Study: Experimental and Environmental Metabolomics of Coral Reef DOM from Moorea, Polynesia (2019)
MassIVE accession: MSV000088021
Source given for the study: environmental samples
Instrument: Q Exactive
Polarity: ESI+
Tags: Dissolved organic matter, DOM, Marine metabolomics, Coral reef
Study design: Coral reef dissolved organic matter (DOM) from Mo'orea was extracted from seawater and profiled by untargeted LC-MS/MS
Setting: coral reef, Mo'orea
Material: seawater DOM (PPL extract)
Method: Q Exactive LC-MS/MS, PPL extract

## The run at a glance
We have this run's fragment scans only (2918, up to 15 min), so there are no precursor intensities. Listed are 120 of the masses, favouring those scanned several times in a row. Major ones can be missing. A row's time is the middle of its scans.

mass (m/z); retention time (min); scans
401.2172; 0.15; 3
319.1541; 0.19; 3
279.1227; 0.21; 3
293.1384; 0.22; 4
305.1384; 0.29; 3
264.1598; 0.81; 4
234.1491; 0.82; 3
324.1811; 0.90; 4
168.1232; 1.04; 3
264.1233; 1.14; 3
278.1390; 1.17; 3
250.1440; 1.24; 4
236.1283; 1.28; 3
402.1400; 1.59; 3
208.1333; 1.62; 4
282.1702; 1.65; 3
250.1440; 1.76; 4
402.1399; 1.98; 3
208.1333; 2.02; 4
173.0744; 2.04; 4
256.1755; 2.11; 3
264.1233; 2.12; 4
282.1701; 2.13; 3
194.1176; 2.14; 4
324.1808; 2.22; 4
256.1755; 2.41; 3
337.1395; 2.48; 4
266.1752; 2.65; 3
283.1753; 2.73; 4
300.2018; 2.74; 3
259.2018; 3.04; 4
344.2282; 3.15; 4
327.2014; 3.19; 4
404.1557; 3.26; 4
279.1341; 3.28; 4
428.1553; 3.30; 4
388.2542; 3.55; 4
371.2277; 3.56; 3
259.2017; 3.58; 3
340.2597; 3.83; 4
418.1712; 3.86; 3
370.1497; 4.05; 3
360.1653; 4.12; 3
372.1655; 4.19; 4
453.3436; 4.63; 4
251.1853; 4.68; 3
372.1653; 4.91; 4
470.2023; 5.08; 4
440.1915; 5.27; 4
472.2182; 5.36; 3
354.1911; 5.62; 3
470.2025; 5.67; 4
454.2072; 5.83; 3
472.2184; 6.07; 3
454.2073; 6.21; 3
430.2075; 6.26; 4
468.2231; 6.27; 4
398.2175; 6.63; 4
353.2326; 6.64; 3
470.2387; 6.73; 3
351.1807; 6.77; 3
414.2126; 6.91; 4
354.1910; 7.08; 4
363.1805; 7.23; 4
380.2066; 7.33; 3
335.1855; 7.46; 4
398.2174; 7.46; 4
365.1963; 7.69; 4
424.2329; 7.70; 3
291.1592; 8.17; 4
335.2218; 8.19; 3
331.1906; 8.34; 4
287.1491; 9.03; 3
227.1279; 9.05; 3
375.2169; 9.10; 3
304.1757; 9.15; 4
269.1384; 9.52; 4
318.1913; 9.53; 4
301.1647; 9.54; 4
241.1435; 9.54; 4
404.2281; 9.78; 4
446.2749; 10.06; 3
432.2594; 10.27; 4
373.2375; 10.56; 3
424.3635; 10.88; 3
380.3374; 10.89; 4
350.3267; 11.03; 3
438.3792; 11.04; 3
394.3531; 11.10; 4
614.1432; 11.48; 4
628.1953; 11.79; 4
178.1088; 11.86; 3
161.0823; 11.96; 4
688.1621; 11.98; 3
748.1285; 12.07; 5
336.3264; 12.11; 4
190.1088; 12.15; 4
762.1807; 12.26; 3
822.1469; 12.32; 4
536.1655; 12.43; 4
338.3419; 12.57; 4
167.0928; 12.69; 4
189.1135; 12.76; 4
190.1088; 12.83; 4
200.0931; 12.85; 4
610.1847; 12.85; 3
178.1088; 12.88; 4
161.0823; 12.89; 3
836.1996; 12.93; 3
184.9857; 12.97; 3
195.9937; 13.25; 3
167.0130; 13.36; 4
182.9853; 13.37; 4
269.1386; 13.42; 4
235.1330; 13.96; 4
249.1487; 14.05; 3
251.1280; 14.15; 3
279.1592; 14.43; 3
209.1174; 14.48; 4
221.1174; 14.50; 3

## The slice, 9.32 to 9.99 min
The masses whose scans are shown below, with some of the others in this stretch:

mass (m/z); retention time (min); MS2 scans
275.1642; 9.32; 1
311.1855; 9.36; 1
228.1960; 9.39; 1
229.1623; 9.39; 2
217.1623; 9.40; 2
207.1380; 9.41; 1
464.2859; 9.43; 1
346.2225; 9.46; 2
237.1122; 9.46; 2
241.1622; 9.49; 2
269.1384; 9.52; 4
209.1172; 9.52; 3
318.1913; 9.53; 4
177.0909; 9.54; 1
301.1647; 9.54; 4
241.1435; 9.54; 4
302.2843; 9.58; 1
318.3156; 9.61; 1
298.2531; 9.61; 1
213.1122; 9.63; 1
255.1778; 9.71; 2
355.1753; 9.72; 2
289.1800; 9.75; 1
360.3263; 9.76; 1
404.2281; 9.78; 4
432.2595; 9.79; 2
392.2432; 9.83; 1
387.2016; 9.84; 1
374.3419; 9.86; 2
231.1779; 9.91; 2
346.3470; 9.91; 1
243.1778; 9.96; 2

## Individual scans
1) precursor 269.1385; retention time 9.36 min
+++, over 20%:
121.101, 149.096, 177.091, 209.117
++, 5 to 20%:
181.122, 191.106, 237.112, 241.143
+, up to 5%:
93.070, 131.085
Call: Composition C14H21O5+; not identified further. Confidence 1.00.
Peak formulas, by exact mass: 241.143 = C13H21O4+ loss of CO; 237.112 = C13H17O4+ loss of CH4O; 209.117 = C12H17O3+ loss of C2H4O2; 191.106 = C12H15O2+ loss of C2H6O3; 181.122 = C11H17O2+ loss of C3H4O3; 177.091 = C11H13O2+ loss of C3H8O3; 149.096 = C10H13O+; 121.101 = C9H13+

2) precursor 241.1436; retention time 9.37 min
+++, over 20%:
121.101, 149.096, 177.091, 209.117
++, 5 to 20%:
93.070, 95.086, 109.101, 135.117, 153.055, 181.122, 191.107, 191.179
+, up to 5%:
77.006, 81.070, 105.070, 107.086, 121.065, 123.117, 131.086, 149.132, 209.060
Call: C13H21O4+; most likely C13H20O4 as [M+H]+. No structure assigned. Confidence 0.93.
Peak formulas, by exact mass: 209.117 = C12H17O3+ loss of CH4O; 191.107 = C12H15O2+; 181.122 = C11H17O2+ loss of C2H4O2; 177.091 = C11H13O2+; 153.055 = C8H9O3+ loss of C5H12O; 149.096 = C10H13O+ loss of C3H8O3; 135.117 = C10H15+; 121.101 = C9H13+; 109.101 = C8H13+; 95.086 = C7H11+; 93.070 = C7H9+; 81.070 = C6H9+

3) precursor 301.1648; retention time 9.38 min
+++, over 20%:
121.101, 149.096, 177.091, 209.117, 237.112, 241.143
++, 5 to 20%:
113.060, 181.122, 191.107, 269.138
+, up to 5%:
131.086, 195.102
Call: C15H25O6+; most likely C15H24O6 as [M+H]+. No structure assigned. Confidence 0.97.
Peak formulas, by exact mass: 269.138 = C14H21O5+ loss of CH4O; 241.143 = C13H21O4+ loss of C2H4O2; 237.112 = C13H17O4+; 209.117 = C12H17O3+ loss of C3H8O3; 191.107 = C12H15O2+; 181.122 = C11H17O2+; 149.096 = C10H13O+; 121.101 = C9H13+; 113.060 = C6H9O2+

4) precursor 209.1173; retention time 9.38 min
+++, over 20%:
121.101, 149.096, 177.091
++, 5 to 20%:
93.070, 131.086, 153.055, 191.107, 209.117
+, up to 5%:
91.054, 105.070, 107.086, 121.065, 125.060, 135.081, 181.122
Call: Level 3: related to the [M+H-H2O]+ ion of Vanylglycol, COc1cc(C(O)CO)ccc1O, with +C3H6 (+42.0470 Da). That gives C12H17O3+. The link is tentative.
Peak formulas, by exact mass: 209.117 = C12H17O3+ (precursor); 191.107 = C12H15O2+ loss of H2O; 177.091 = C11H13O2+ loss of CH4O; 153.055 = C8H9O3+ loss of C4H8; 149.096 = C10H13O+ loss of C2H4O2; 135.081 = C9H11O+ loss of C3H6O2; 125.060 = C7H9O2+ loss of C5H8O; 121.101 = C9H13+ loss of C3H4O3; 121.065 = C8H9O+ loss of C4H8O2; 91.054 = C7H7+

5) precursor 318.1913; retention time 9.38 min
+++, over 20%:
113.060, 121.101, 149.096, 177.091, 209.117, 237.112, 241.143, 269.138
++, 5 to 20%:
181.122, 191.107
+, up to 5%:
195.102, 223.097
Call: Appears at about the same time as scan 3, and the two masses fit one molecule, C15H24O6, as [M+H]+ there and [M+NH4]+ here. So this ion is probably C15H28NO6+.
Peak formulas, by exact mass: 269.138 = C14H21O5+; 241.143 = C13H21O4+ loss of C2H7NO2; 237.112 = C13H17O4+; 209.117 = C12H17O3+; 191.107 = C12H15O2+; 181.122 = C11H17O2+; 149.096 = C10H13O+; 121.101 = C9H13+; 113.060 = C6H9O2+

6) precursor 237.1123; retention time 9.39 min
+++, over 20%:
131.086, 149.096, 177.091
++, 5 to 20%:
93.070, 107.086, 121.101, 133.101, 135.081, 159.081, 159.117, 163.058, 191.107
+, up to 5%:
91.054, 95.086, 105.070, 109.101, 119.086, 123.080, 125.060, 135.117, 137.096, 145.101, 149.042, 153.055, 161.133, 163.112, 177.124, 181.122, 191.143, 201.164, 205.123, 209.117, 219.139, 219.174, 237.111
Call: Composition C13H17O4+; not identified further. Confidence 1.00.
Peak formulas, by exact mass: 237.111 = C13H17O4+ (precursor); 209.117 = C12H17O3+ loss of CO; 191.107 = C12H15O2+ loss of CH2O2; 181.122 = C11H17O2+ loss of C2O2; 177.091 = C11H13O2+ loss of C2H4O2; 159.117 = C12H15+ loss of CH2O4; 159.081 = C11H11O+ loss of C2H6O3; 153.055 = C8H9O3+ loss of C5H8O; 149.096 = C10H13O+ loss of C3H4O3; 135.081 = C9H11O+; 133.101 = C10H13+; 131.086 = C10H11+; 121.101 = C9H13+; 107.086 = C8H11+; 105.070 = C8H9+; 93.070 = C7H9+

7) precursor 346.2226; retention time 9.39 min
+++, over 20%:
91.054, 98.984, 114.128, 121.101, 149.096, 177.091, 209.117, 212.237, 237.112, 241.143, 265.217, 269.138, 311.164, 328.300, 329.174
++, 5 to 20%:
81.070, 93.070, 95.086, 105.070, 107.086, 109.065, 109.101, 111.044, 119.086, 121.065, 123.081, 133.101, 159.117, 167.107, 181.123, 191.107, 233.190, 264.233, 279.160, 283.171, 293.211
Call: Composition C17H32NO6+; not identified further. Confidence 0.97.
Peak formulas, by exact mass: 279.160 = C16H23O4+; 269.138 = C14H21O5+; 241.143 = C13H21O4+; 233.190 = C16H25O+; 212.237 = C14H30N+; 181.123 = C11H17O2+; 177.091 = C11H13O2+; 167.107 = C10H15O2+; 159.117 = C12H15+; 149.096 = C10H13O+; 133.101 = C10H13+; 123.081 = C8H11O+; 121.101 = C9H13+; 121.065 = C8H9O+; 119.086 = C9H11+; 111.044 = C6H7O2+; 109.101 = C8H13+; 109.065 = C7H9O+; 107.086 = C8H11+; 105.070 = C8H9+; 95.086 = C7H11+; 93.070 = C7H9+; 91.054 = C7H7+; 81.070 = C6H9+

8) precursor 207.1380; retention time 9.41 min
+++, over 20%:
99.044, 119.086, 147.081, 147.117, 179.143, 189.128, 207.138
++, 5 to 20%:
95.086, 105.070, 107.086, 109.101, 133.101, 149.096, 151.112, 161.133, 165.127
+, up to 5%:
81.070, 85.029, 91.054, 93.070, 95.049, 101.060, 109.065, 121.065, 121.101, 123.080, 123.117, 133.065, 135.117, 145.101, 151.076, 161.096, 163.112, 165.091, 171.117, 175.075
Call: Composition C13H19O2+; not identified further. Confidence 1.00.
Peak formulas, by exact mass: 207.138 = C13H19O2+ (precursor); 189.128 = C13H17O+ loss of H2O; 179.143 = C12H19O+ loss of CO; 171.117 = C13H15+ loss of 2 H2O; 165.127 = C11H17O+ loss of C2H2O; 161.133 = C12H17+ loss of CH2O2; 161.096 = C11H13O+ loss of C2H6O; 151.112 = C10H15O+ loss of C3H4O; 149.096 = C10H13O+ loss of C3H6O; 147.117 = C11H15+ loss of C2H4O2; 147.081 = C10H11O+ loss of C3H8O; 133.101 = C10H13+ loss of C3H6O2; 121.101 = C9H13+ loss of C4H6O2; 119.086 = C9H11+ loss of C4H8O2; 109.101 = C8H13+ loss of C5H6O2; 107.086 = C8H11+; 105.070 = C8H9+; 99.044 = C5H7O2+; 95.086 = C7H11+; 93.070 = C7H9+

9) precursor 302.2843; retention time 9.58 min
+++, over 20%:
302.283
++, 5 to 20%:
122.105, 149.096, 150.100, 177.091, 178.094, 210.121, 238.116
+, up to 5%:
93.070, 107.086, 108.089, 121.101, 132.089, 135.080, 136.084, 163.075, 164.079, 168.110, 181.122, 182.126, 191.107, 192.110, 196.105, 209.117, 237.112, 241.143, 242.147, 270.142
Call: Ion formula probably C21H36N+. A better scan would help confirm this.

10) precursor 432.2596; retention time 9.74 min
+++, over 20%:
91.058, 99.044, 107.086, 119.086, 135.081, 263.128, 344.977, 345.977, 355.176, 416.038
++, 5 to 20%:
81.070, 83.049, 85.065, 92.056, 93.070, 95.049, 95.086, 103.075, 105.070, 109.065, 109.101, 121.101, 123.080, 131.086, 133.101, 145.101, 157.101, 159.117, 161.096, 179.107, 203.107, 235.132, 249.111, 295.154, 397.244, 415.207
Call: Ion formula probably C21H38NO8+. Confidence 0.56.
Peak formulas, by exact mass: 355.176 = C18H27O7+; 203.107 = C13H15O2+; 179.107 = C11H15O2+; 161.096 = C11H13O+; 159.117 = C12H15+; 157.101 = C12H13+; 145.101 = C11H13+; 135.081 = C9H11O+; 133.101 = C10H13+; 131.086 = C10H11+; 123.080 = C8H11O+; 121.101 = C9H13+; 119.086 = C9H11+; 109.101 = C8H13+; 109.065 = C7H9O+; 107.086 = C8H11+; 105.070 = C8H9+; 103.075 = C5H11O2+; 99.044 = C5H7O2+; 95.086 = C7H11+; 95.049 = C6H7O+; 93.070 = C7H9+; 85.065 = C5H9O+; 83.049 = C5H7O+; 81.070 = C6H9+

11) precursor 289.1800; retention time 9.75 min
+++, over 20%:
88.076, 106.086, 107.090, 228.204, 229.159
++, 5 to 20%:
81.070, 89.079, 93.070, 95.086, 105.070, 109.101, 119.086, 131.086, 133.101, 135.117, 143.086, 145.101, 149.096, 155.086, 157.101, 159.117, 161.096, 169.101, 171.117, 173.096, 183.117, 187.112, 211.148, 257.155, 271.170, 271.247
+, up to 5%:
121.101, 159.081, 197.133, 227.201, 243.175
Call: Ion formula probably C18H25O3+.

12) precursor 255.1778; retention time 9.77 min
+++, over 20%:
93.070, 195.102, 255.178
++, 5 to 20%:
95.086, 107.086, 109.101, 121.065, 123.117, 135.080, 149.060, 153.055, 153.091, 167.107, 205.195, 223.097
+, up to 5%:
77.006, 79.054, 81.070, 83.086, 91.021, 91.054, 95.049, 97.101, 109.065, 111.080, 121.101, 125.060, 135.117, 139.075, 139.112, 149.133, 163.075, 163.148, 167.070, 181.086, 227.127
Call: Ion formula probably C15H27OS+. A better scan would help confirm this. Confidence 0.75.
Peak formulas, by exact mass: 255.178 = C15H27OS+ (precursor); 205.195 = C15H25+ loss of H2OS; 149.133 = C11H17+; 135.117 = C10H15+; 135.080 = C9H11O+; 123.117 = C9H15+; 121.101 = C9H13+; 121.065 = C8H9O+; 109.101 = C8H13+; 107.086 = C8H11+; 97.101 = C7H13+; 95.086 = C7H11+; 93.070 = C7H9+; 91.054 = C7H7+; 81.070 = C6H9+; 77.006 = C2H5OS+

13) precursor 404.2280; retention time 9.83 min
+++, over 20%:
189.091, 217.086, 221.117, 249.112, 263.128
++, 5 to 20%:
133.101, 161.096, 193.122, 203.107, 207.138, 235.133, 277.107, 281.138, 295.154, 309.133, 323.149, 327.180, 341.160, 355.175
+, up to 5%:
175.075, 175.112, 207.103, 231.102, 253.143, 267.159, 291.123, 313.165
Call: C19H34NO8+; most likely C19H30O8 as [M+NH4]+. No structure assigned. Confidence 0.97.
Peak formulas, by exact mass: 355.175 = C18H27O7+; 341.160 = C17H25O7+; 327.180 = C17H27O6+ loss of C2H7NO2; 323.149 = C17H23O6+; 309.133 = C16H21O6+; 295.154 = C16H23O5+; 267.159 = C15H23O4+; 221.117 = C13H17O3+; 217.086 = C13H13O3+; 207.138 = C13H19O2+; 203.107 = C13H15O2+; 193.122 = C12H17O2+; 189.091 = C12H13O2+; 161.096 = C11H13O+; 133.101 = C10H13+

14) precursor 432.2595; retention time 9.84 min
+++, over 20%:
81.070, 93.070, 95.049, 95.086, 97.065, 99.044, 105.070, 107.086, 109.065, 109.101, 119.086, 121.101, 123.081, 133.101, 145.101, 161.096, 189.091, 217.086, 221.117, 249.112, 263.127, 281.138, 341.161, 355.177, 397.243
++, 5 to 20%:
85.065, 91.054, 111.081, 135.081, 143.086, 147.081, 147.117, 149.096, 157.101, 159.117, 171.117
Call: Ion formula probably C21H38NO8+. Confidence 0.56.
Peak formulas, by exact mass: 355.177 = C18H27O7+; 221.117 = C13H17O3+; 217.086 = C13H13O3+; 189.091 = C12H13O2+; 171.117 = C13H15+; 161.096 = C11H13O+; 159.117 = C12H15+; 157.101 = C12H13+; 149.096 = C10H13O+; 147.117 = C11H15+; 147.081 = C10H11O+; 145.101 = C11H13+; 143.086 = C11H11+; 135.081 = C9H11O+; 133.101 = C10H13+; 123.081 = C8H11O+; 121.101 = C9H13+; 119.086 = C9H11+; 111.081 = C7H11O+; 109.101 = C8H13+; 109.065 = C7H9O+; 107.086 = C8H11+; 105.070 = C8H9+; 99.044 = C5H7O2+; 97.065 = C6H9O+; 95.086 = C7H11+; 95.049 = C6H7O+; 93.070 = C7H9+; 91.054 = C7H7+; 85.065 = C5H9O+; 81.070 = C6H9+

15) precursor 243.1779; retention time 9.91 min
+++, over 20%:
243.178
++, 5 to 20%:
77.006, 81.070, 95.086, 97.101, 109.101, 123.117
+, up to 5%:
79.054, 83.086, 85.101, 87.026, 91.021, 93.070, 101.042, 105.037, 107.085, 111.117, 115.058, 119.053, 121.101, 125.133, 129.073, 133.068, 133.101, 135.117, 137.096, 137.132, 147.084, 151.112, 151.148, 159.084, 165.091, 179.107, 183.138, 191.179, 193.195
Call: C14H27OS+; most likely C14H26OS as [M+H]+. No structure assigned. Confidence 0.79.
Peak formulas, by exact mass: 243.178 = C14H27OS+ (precursor); 193.195 = C14H25+ loss of H2OS; 191.179 = C14H23+; 159.084 = C8H15OS+ loss of C6H12; 151.148 = C11H19+ loss of C3H8OS; 151.112 = C10H15O+; 147.084 = C7H15OS+ loss of C7H12; 137.132 = C10H17+; 137.096 = C9H13O+; 135.117 = C10H15+; 133.101 = C10H13+; 133.068 = C6H13OS+; 129.073 = C7H13S+; 125.133 = C9H17+; 123.117 = C9H15+; 121.101 = C9H13+; 119.053 = C5H11OS+; 115.058 = C6H11S+; 111.117 = C8H15+; 109.101 = C8H13+; 107.085 = C8H11+; 105.037 = C4H9OS+; 101.042 = C5H9S+; 97.101 = C7H13+; 95.086 = C7H11+; 93.070 = C7H9+; 91.021 = C3H7OS+; 87.026 = C4H7S+; 85.101 = C6H13+; 83.086 = C6H11+; 81.070 = C6H9+; 79.054 = C6H7+; 77.006 = C2H5OS+

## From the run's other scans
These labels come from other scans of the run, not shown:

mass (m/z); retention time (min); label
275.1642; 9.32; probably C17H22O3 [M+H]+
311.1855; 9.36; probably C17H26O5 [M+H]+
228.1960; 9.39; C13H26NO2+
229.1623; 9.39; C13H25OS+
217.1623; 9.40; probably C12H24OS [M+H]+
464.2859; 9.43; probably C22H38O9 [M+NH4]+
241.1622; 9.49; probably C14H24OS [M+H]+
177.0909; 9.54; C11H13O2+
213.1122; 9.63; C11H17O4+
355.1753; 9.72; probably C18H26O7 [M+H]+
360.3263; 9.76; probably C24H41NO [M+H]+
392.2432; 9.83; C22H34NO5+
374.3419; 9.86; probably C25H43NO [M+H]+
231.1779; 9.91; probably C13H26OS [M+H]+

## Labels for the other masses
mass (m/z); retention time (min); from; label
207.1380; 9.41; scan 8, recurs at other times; C13H19O2+ (perhaps background, or a peak's tail)
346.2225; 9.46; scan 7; C17H32NO6+
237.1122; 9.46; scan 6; C13H17O4+
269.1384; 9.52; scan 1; C14H21O5+
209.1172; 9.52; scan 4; C12H17O3+
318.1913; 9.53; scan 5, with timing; probably [M+NH4]+ of the molecule that gives 301.1647 (C15H24O6)
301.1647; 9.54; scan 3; probably C15H24O6 [M+H]+
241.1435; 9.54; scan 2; probably C13H20O4 [M+H]+
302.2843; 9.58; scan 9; tentatively C21H36N+
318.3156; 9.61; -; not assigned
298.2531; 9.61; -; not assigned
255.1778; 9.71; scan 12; tentatively C15H27OS+
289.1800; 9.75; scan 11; tentatively C18H25O3+
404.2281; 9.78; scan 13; probably C19H30O8 [M+NH4]+
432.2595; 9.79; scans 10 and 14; tentatively C21H38NO8+
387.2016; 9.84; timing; probably [M+H]+ of the molecule that gives 404.2281 (C19H30O8)
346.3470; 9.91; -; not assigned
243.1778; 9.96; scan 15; probably C14H26OS [M+H]+

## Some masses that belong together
- At 9.54 min, 2 masses probably come from one molecule, C15H24O6: 301.1647 [M+H]+ and 318.1913 [M+NH4]+.
- At 9.78 min, 2 masses probably come from one molecule, C19H30O8: 404.2281 [M+NH4]+ and 387.2016 [M+H]+.